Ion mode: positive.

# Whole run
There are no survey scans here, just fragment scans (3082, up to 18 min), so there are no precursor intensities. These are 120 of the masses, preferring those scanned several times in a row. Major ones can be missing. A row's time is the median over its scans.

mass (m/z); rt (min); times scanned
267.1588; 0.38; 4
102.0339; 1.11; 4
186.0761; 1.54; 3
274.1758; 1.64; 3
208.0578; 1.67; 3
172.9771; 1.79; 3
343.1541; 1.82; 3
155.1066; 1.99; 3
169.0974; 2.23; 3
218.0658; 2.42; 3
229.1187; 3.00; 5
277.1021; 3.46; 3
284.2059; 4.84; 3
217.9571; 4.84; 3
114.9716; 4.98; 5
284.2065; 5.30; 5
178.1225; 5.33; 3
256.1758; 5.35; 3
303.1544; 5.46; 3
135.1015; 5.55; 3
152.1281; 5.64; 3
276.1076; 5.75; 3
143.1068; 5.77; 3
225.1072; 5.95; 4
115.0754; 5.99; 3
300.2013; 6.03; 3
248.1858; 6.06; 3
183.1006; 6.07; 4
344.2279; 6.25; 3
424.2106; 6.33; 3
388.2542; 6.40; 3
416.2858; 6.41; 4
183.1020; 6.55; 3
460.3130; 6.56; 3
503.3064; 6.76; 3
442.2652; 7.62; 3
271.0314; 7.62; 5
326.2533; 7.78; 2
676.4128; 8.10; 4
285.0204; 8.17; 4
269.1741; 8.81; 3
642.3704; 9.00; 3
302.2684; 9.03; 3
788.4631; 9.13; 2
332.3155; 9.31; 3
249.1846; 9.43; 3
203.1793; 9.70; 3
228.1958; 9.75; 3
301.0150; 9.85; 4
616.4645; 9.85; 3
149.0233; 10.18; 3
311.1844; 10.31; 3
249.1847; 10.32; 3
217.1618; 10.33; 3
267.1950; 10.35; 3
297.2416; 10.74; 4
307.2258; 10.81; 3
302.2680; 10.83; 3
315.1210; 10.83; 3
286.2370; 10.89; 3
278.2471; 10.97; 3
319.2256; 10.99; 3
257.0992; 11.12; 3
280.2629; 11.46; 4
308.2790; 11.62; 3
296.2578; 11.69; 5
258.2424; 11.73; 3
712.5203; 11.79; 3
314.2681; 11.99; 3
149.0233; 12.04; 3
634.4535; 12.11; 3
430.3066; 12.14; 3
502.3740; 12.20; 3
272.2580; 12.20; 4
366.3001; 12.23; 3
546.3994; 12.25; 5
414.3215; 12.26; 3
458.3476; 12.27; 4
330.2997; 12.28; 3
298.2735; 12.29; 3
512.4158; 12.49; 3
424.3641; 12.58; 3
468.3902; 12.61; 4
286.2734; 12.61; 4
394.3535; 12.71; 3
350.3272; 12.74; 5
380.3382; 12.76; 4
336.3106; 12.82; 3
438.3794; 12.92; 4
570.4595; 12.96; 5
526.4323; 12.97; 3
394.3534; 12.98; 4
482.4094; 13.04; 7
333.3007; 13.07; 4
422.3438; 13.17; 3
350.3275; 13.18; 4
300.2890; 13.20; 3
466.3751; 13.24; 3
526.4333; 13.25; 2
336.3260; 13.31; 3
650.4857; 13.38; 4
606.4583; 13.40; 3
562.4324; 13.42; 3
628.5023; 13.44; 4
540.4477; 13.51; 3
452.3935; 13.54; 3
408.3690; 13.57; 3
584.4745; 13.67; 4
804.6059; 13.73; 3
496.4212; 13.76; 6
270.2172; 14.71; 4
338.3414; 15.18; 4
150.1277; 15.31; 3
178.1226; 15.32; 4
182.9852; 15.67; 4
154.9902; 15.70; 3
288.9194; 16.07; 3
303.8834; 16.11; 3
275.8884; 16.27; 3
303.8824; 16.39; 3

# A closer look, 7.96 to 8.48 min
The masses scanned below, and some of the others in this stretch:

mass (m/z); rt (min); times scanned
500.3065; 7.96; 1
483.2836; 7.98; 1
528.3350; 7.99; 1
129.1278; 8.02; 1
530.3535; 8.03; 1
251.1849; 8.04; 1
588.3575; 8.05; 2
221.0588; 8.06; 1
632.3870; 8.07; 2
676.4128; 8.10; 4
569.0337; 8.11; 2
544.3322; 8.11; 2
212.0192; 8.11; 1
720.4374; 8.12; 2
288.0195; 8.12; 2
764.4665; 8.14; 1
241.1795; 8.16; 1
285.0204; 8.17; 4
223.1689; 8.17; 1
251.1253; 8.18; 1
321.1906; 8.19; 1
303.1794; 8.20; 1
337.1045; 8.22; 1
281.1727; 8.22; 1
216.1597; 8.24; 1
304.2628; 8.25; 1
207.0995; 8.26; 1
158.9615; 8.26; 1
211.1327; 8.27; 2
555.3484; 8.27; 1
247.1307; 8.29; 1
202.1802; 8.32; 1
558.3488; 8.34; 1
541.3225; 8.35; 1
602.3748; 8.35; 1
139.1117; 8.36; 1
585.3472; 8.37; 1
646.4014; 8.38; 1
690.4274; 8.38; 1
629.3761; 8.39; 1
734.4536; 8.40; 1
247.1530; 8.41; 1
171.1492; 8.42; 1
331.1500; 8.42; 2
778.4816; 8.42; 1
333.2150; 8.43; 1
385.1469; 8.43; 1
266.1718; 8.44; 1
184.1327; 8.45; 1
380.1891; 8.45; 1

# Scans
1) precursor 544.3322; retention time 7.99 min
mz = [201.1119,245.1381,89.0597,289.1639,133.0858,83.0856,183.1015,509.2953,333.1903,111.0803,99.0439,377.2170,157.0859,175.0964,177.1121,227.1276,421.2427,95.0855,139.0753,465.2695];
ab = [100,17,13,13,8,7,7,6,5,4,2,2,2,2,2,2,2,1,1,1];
Tentatively O=C(CCCCCCC(=O)OCCOCCOCCOCCO)OCCOCCOCCOCCO (C24H46O12, [M+NH4]+). (p = 0.62). Class: Fatty Acyls.
Peaks:
83.0856 C6H11+
89.0597 C4H9O2+
133.0858 C6H13O3+
183.1015 C10H15O3+
201.1119 C10H17O4+
245.1381 C12H21O5+
289.1639 C14H25O6+
509.2953 C24H45O11+ loss of H2O + NH3
Structure candidates for C24H46O12 [M+NH4]+, most likely first:
0.62 O=C(CCCCCCC(=O)OCCOCCOCCOCCO)OCCOCCOCCOCCO
0.38 other

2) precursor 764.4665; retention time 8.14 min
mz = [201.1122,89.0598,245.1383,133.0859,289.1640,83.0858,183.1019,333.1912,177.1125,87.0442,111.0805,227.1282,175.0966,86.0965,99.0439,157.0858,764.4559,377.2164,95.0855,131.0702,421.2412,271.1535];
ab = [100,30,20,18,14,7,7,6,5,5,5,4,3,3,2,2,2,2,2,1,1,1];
Likely formula C34H66O17 ([M+NH4]+, ion C34H70NO17+). (p = 0.83).
Peaks:
83.0858 C6H11+
87.0442 C4H7O2+
89.0598 C4H9O2+
111.0805 C7H11O+
133.0859 C6H13O3+
177.1125 C8H17O4+
183.1019 C10H15O3+
201.1122 C10H17O4+
227.1282 C12H19O4+
245.1383 C12H21O5+
289.1640 C14H25O6+
333.1912 C16H29O7+
764.4559 precursor
Structure candidates for C34H66O17 [M+NH4]+, most likely first:
0.15 O=C(O)CCCCCCC(=O)OCCOCCOCCOCCOCCOCCOCCOCCOCCOCCOCCOCCOCCO (in silico)
0.85 other

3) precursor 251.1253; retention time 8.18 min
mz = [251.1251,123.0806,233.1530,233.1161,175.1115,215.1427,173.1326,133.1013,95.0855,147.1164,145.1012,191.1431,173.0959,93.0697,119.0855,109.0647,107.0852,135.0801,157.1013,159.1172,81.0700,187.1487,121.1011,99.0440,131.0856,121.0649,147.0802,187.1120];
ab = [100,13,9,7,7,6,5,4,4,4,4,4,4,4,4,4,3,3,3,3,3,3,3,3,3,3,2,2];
Likely formula C12H20O4 ([M+Na]+, ion C12H20NaO4+). (p = 0.84).
Peaks:
81.0700 C6H9+
93.0697 C7H9+
95.0855 C7H11+
99.0440 C5H7O2+
107.0852 C8H11+
109.0647 C7H9O+
119.0855 C9H11+
121.0649 C8H9O+
121.1011 C9H13+
123.0806 C8H11O+
131.0856 C10H11+
133.1013 C10H13+
135.0801 C9H11O+
145.1012 C11H13+
147.0802 C10H11O+
147.1164 C11H15+
157.1013 C12H13+
159.1172 C12H15+
173.0959 C12H13O+
175.1115 C12H15O+
233.1161 C12H18NaO3+ loss of H2O
251.1251 precursor

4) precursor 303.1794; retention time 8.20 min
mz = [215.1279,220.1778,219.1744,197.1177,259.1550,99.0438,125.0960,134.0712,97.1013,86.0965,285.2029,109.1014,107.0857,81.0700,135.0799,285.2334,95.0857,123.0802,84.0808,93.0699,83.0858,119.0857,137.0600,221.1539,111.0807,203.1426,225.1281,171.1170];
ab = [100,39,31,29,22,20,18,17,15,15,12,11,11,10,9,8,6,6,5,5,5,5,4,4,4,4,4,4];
Fragments with one fitting formula: 109.1014 C8H13+, 107.0857 C8H11+, 97.1013 C7H13+, 95.0857 C7H11+, 93.0699 C7H9+, 86.0965 C5H12N+, 84.0808 C5H10N+, 83.0858 C6H11+, 81.0700 C6H9+. Formula: undetermined. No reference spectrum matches.

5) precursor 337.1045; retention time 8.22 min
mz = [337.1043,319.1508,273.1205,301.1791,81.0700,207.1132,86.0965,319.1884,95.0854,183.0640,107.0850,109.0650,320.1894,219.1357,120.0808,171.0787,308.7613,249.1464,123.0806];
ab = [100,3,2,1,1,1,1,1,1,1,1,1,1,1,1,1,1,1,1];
Fragments with one fitting formula: 123.0806 C8H11O+, 120.0808 C8H10N+, 109.0650 C7H9O+, 107.0850 C8H11+, 95.0854 C7H11+, 86.0965 C5H12N+, 81.0700 C6H9+. Possible markers: 120.0808 (phenylalanine immonium), 86.0965 (leucine or isoleucine immonium). Formula: undetermined. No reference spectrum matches.

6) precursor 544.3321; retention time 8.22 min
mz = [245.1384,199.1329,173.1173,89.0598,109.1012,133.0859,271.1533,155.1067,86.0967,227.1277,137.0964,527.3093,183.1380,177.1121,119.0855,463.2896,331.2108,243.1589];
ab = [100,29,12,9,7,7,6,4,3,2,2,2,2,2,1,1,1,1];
Ranked ion formulas (unconfirmed): C24H50NO12+, score 0.70; C28H50NO7S+, score 0.17. If right, neutral C24H46O12, [M+NH4]+. If C24H50NO12+: peaks explained: 271.1533 C14H23O5+, 245.1384 C12H21O5+, 199.1329 C11H19O3+, 173.1173 C9H17O3+, 155.1067 C9H15O2+, 133.0859 C6H13O3+, 109.1012 C8H13+, 89.0598 C4H9O2+. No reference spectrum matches.

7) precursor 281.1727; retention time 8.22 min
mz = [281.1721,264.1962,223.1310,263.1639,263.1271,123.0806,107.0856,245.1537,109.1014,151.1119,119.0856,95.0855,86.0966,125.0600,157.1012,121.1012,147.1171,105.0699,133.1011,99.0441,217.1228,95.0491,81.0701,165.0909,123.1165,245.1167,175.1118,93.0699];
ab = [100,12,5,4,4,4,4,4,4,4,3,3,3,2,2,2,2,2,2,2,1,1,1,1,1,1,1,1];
Fragments with one fitting formula: 133.1011 C10H13+, 123.1165 C9H15+, 109.1014 C8H13+, 95.0855 C7H11+, 86.0966 C5H12N+, 81.0701 C6H9+. Possible markers: 86.0966 (leucine or isoleucine immonium). Formula: undetermined. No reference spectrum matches.

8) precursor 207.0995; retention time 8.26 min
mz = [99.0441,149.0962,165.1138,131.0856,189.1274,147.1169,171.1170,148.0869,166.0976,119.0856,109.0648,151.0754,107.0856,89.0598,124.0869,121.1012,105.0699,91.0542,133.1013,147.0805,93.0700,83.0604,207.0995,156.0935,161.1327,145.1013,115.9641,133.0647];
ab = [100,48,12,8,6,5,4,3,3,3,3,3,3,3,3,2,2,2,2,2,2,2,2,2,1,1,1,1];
Likely formula C10H16O3 ([M+Na]+, ion C10H16NaO3+). Another ion of the same compound would help confirm this. (p = 0.82).
Peaks:
99.0441 C5H7O2+
131.0856 C10H11+
149.0962 C10H13O+
207.0995 precursor

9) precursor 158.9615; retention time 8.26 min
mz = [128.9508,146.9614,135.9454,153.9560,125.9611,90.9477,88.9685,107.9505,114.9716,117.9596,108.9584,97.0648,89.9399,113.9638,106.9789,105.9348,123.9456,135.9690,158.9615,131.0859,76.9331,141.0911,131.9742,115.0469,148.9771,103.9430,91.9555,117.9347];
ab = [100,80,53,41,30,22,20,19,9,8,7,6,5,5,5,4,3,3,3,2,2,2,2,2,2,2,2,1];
Likely salt cluster ion. (p = 0.80)

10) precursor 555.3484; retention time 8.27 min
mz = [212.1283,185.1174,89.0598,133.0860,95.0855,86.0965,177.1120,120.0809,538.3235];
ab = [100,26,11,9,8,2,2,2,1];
Fragments with one fitting formula: 95.0855 C7H11+, 89.0598 C4H9O2+. Ranked ion formulas (unconfirmed): C25H51N2O11+, score 0.48. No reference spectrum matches.

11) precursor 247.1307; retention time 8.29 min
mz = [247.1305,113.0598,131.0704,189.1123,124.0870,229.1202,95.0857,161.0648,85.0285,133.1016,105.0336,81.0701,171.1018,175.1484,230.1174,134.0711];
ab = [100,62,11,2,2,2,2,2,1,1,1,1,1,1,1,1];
Likely formula C13H20O3 ([M+Na]+, ion C13H20NaO3+). Another ion of the same compound would help confirm this. (p = 0.77).
Peaks:
113.0598 C6H9O2+
131.0704 C6H11O3+
247.1305 precursor

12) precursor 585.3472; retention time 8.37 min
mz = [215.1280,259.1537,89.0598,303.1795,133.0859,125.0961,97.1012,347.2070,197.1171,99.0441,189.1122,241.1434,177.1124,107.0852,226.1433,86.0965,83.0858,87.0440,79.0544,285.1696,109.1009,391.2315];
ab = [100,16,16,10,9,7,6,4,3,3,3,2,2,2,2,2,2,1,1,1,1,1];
Likely formula C27H52O13 ([M+H]+, ion C27H53O13+). (p = 0.94).
Peaks:
89.0598 C4H9O2+
97.1012 C7H13+
125.0961 C8H13O+
133.0859 C6H13O3+
215.1280 C11H19O4+
259.1537 C13H23O5+
303.1795 C15H27O6+
Structure candidates for C27H52O13 [M+H]+, most likely first:
0.09 O=C(O)CCCCCCCC(=O)OCCOCCOCCOCCOCCOCCOCCOCCOCCO (in silico)
0.08 O=C(CCCCCCCC(=O)OCCOCCOCCOCCOCCO)OCCOCCOCCOCCO (in silico)
0.83 other

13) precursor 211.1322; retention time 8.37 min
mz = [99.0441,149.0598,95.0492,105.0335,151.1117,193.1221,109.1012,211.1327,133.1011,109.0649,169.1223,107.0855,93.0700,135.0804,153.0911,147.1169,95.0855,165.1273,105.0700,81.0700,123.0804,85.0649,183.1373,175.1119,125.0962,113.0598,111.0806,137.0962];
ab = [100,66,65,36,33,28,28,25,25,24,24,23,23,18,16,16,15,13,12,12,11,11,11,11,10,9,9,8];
The ion is C12H19O3+. (p = 1.00).
Peaks:
81.0700 C6H9+
85.0649 C5H9O+
93.0700 C7H9+
95.0492 C6H7O+
95.0855 C7H11+
99.0441 C5H7O2+
105.0335 C7H5O+
105.0700 C8H9+
107.0855 C8H11+
109.0649 C7H9O+
109.1012 C8H13+
111.0806 C7H11O+
113.0598 C6H9O2+ loss of C6H10O
123.0804 C8H11O+ loss of C4H8O2
125.0962 C8H13O+ loss of C4H6O2
133.1011 C10H13+ loss of C2H6O3
135.0804 C9H11O+ loss of C3H8O2
137.0962 C9H13O+ loss of C3H6O2
147.1169 C11H15+ loss of CH2O2 + H2O
149.0598 C9H9O2+
151.1117 C10H15O+ loss of C2H4O2
153.0911 C9H13O2+ loss of C3H6O
165.1273 C11H17O+ loss of CH2O2
169.1223 C10H17O2+ loss of C2H2O
175.1119 C12H15O+ loss of 2 H2O
183.1373 C11H19O2+ loss of CO
193.1221 C12H17O2+ loss of H2O
211.1327 precursor

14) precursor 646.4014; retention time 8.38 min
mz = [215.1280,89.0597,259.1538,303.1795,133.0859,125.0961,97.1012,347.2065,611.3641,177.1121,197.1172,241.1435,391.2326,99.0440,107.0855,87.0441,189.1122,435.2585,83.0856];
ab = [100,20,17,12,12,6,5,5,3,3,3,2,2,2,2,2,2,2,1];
Likely formula C29H56O14 ([M+NH4]+, ion C29H60NO14+). (p = 0.99).
Peaks:
89.0597 C4H9O2+
97.1012 C7H13+
125.0961 C8H13O+
133.0859 C6H13O3+
215.1280 C11H19O4+
259.1538 C13H23O5+
303.1795 C15H27O6+
347.2065 C17H31O7+
Structure candidates for C29H56O14 [M+NH4]+, most likely first:
0.16 O=C(O)CCCCCCCC(=O)OCCOCCOCCOCCOCCOCCOCCOCCOCCOCCO (in silico)
0.84 other

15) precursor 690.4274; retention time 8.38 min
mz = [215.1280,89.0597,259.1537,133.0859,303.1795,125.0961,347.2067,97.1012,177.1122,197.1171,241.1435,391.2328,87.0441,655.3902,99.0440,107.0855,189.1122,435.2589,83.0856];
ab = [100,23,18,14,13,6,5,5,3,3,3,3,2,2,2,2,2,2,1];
Likely formula C31H60O15 ([M+NH4]+, ion C31H64NO15+). (p = 0.98).
Peaks:
89.0597 C4H9O2+
97.1012 C7H13+
125.0961 C8H13O+
133.0859 C6H13O3+
215.1280 C11H19O4+
259.1537 C13H23O5+
303.1795 C15H27O6+
347.2067 C17H31O7+
Structure candidates for C31H60O15 [M+NH4]+, most likely first:
0.20 O=C(O)CCCCCCCC(=O)OCCOCCOCCOCCOCCOCCOCCOCCOCCOCCOCCO (in silico)
0.80 other

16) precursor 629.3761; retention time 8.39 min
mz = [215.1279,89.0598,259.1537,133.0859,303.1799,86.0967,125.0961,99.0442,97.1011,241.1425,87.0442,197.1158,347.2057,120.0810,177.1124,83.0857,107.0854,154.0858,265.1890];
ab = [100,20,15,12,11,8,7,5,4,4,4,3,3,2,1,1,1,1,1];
Appears at about the same time as scan 14, and together they fit one molecule, C29H56O14, as [M+NH4]+ there and [M+H]+ here. So this ion is probably C29H57O14+.
Peaks:
89.0598 C4H9O2+
97.1011 C7H13+
99.0442 C5H7O2+
125.0961 C8H13O+
133.0859 C6H13O3+
215.1279 C11H19O4+
259.1537 C13H23O5+
303.1799 C15H27O6+

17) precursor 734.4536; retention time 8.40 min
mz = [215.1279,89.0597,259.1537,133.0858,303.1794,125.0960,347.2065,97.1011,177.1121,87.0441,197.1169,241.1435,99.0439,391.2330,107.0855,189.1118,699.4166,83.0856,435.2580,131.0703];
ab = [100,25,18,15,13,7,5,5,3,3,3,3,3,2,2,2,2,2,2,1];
Likely formula C33H64O16 ([M+NH4]+, ion C33H68NO16+). (p = 0.87).
Peaks:
89.0597 C4H9O2+
97.1011 C7H13+
125.0960 C8H13O+
133.0858 C6H13O3+
215.1279 C11H19O4+
259.1537 C13H23O5+
303.1794 C15H27O6+
347.2065 C17H31O7+

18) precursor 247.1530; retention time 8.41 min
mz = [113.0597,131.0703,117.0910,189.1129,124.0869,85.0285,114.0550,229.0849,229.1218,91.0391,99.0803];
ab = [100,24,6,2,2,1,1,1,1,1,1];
Likely formula C12H22O5 ([M+H]+, ion C12H23O5+). (p = 0.77).
Peaks:
113.0597 C6H9O2+
117.0910 C6H13O2+
131.0703 C6H11O3+

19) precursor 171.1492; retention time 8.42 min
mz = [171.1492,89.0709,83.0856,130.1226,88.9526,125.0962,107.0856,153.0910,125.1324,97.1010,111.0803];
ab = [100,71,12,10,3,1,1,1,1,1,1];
Likely formula C9H18N2O ([M+H]+, ion C9H19N2O+). (p = 0.95).
Peaks:
83.0856 C6H11+ loss of C3H8N2O
89.0709 C3H9N2O+ loss of C6H10
130.1226 C7H16NO+ loss of C2H3N
171.1492 precursor
Structure candidates for C9H18N2O [M+H]+, most likely first:
0.10 3-Cyclohexyl-1,1-dimethylurea, CN(C)C(=O)NC1CCCCC1
0.90 other

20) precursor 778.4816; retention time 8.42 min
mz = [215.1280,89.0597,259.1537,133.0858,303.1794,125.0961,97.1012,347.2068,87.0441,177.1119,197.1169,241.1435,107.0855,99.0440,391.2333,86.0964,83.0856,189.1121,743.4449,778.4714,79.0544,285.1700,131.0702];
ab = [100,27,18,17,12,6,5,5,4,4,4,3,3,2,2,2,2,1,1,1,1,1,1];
Likely formula C35H68O17 ([M+NH4]+, ion C35H72NO17+). (p = 0.99).
Peaks:
87.0441 C4H7O2+
89.0597 C4H9O2+
97.1012 C7H13+
125.0961 C8H13O+
133.0858 C6H13O3+
215.1280 C11H19O4+
259.1537 C13H23O5+
303.1794 C15H27O6+
347.2068 C17H31O7+
778.4714 precursor
Structure candidates for C35H68O17 [M+NH4]+, most likely first:
0.22 O=C(O)CCCCCCCC(=O)OCCOCCOCCOCCOCCOCCOCCOCCOCCOCCOCCOCCOCCO (in silico)
0.78 other

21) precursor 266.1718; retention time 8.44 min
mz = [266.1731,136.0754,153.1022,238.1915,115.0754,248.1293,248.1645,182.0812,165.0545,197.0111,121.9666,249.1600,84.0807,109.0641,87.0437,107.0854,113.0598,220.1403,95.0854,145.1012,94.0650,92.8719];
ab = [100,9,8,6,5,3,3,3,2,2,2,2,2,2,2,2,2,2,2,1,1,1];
Fragments with one fitting formula: 113.0598 C6H9O2+, 95.0854 C7H11+, 87.0437 C4H7O2+, 84.0807 C5H10N+. Possible markers: 84.0807 (lysine or pipecolate immonium). Formula: undetermined. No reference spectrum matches.

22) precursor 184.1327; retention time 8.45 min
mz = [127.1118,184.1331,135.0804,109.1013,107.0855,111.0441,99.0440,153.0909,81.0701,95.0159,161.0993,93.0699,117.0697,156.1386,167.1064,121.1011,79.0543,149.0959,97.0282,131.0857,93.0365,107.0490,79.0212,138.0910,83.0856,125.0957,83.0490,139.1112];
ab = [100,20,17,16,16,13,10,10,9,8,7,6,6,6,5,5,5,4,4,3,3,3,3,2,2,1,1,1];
The ion is C10H18NO2+. (p = 0.94).
Peaks:
79.0543 C6H7+
81.0701 C6H9+
93.0699 C7H9+ loss of C3H9NO2
99.0440 C5H7O2+ loss of C5H11N
107.0855 C8H11+ loss of C2H7NO2
109.1013 C8H13+ loss of C2H5NO2
111.0441 C6H7O2+ loss of C4H11N
117.0697 C9H9+
121.1011 C9H13+ loss of CH5NO2
127.1118 C8H15O+ loss of C2H3NO
135.0804 C9H11O+
153.0909 C9H13O2+ loss of CH5N
156.1386 C9H18NO+ loss of CO
167.1064 C10H15O2+ loss of NH3
184.1331 precursor

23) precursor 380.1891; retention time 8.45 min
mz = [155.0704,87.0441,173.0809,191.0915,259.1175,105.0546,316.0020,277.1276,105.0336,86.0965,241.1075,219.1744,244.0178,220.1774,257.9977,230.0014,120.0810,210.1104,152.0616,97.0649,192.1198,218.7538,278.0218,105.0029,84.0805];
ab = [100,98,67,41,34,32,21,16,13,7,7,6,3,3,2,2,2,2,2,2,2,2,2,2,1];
Tentatively CC(O)CC(=O)OC(C)CC(=O)OC(C)CC(=O)OC(C)CC(=O)O (C16H26O9, [M+NH4]+). (p = 0.70). Class: Carboxylic acids and derivatives.
Peaks:
87.0441 C4H7O2+
105.0336 C7H5O+
105.0546 C4H9O3+
155.0704 C8H11O3+
173.0809 C8H13O4+
191.0915 C8H15O5+
219.1744 C15H23O+
259.1175 C12H19O6+
277.1276 C12H21O7+
Structure candidates for C16H26O9 [M+NH4]+, most likely first:
0.70 CC(O)CC(=O)OC(C)CC(=O)OC(C)CC(=O)OC(C)CC(=O)O
0.30 other

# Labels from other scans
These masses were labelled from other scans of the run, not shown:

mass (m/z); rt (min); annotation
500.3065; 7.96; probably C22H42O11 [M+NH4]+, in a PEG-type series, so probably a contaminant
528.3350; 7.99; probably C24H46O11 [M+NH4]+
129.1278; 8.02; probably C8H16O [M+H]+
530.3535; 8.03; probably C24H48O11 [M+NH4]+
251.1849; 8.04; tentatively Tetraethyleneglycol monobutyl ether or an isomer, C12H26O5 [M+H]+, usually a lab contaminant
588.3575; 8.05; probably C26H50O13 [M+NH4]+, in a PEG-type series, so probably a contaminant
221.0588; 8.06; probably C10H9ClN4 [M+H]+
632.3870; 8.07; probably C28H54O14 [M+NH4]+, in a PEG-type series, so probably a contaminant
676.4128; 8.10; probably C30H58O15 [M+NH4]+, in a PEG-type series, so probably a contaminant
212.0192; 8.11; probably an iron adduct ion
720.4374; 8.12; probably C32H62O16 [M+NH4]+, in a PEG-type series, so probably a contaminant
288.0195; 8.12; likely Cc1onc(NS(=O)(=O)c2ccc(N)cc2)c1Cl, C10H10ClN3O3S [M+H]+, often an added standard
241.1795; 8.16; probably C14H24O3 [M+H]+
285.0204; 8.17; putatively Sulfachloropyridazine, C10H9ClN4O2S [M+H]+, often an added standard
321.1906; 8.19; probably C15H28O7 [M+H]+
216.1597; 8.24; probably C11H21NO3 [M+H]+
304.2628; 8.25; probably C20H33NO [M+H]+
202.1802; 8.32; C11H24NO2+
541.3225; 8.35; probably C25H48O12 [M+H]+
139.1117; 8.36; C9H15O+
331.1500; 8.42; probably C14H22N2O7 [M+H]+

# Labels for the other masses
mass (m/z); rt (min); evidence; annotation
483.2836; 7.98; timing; probably [M+H]+ of the molecule that gives 500.3065 (C22H42O11), in a PEG-type series, so probably a contaminant
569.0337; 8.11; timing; probably [2M+H]+ of the molecule that gives 285.0204 (putatively Sulfachloropyridazine), often an added standard
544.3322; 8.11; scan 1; tentatively O=C(CCCCCCC(=O)OCCOCCOCCOCCO)OCCOCCOCCOCCO, C24H46O12 [M+NH4]+, usually a lab contaminant
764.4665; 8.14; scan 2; probably C34H66O17 [M+NH4]+, in a PEG-type series, so probably a contaminant
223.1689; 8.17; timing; probably [M+H-H2O]+ of the molecule that gives 241.1795 (C14H24O3)
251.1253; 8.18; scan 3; probably C12H20O4 [M+Na]+
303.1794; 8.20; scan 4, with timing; probably [M+H-H2O]+ of the molecule that gives 321.1906 (C15H28O7)
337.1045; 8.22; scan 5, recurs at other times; no label (perhaps background, or a peak's tail)
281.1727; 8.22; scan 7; no label
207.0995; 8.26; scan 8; probably C10H16O3 [M+Na]+
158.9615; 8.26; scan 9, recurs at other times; probably a salt cluster ion (perhaps background, or a peak's tail)
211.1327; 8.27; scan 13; C12H19O3+
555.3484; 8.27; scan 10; no label
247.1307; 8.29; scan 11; probably C13H20O3 [M+Na]+
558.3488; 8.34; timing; probably [M+NH4]+ of the molecule that gives 541.3225 (C25H48O12)
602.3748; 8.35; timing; probably [M+NH4]+ of the molecule that gives 585.3472 (C27H52O13)
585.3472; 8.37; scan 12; probably C27H52O13 [M+H]+
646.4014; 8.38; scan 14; probably C29H56O14 [M+NH4]+, in a PEG-type series, so probably a contaminant
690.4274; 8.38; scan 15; probably C31H60O15 [M+NH4]+, in a PEG-type series, so probably a contaminant
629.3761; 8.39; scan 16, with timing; probably [M+H]+ of the molecule that gives 646.4014 (C29H56O14), in a PEG-type series, so probably a contaminant
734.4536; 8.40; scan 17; probably C33H64O16 [M+NH4]+, in a PEG-type series, so probably a contaminant
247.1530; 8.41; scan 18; probably C12H22O5 [M+H]+
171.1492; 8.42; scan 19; probably C9H18N2O [M+H]+
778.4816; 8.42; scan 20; probably C35H68O17 [M+NH4]+, in a PEG-type series, so probably a contaminant
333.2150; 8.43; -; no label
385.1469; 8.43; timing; probably [M+Na]+ of the molecule that gives 380.1891 (C16H26O9)
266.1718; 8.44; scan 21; no label
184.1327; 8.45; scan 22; C10H18NO2+
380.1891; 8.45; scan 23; tentatively CC(O)CC(=O)OC(C)CC(=O)OC(C)CC(=O)OC(C)CC(=O)O, C16H26O9 [M+NH4]+

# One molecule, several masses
- At 7.96 min, 2 masses probably come from one molecule, C22H42O11, in a PEG-type series, so probably a contaminant: 500.3065 [M+NH4]+ and 483.2836 [M+H]+.
- At 8.16 min, 2 masses probably come from one molecule, C14H24O3: 241.1795 [M+H]+ and 223.1689 [M+H-H2O]+.
- At 8.17 min, 2 masses probably come from one molecule, putatively Sulfachloropyridazine (C10H9ClN4O2S), often an added standard: 285.0204 [M+H]+ and 569.0337 [2M+H]+.
- At 8.19 min, 2 masses probably come from one molecule, C15H28O7: 321.1906 [M+H]+ and 303.1794 [M+H-H2O]+.
- At 8.35 min, 2 masses probably come from one molecule, C25H48O12: 541.3225 [M+H]+ and 558.3488 [M+NH4]+.
- At 8.37 min, 2 masses probably come from one molecule, C27H52O13: 585.3472 [M+H]+ and 602.3748 [M+NH4]+.
- At 8.38 min, 2 masses probably come from one molecule, C29H56O14, in a PEG-type series, so probably a contaminant: 646.4014 [M+NH4]+ and 629.3761 [M+H]+.
- At 8.45 min, 2 masses probably come from one molecule, tentatively CC(O)CC(=O)OC(C)CC(=O)OC(C)CC(=O)OC(C)CC(=O)O (C16H26O9): 380.1891 [M+NH4]+ and 385.1469 [M+Na]+.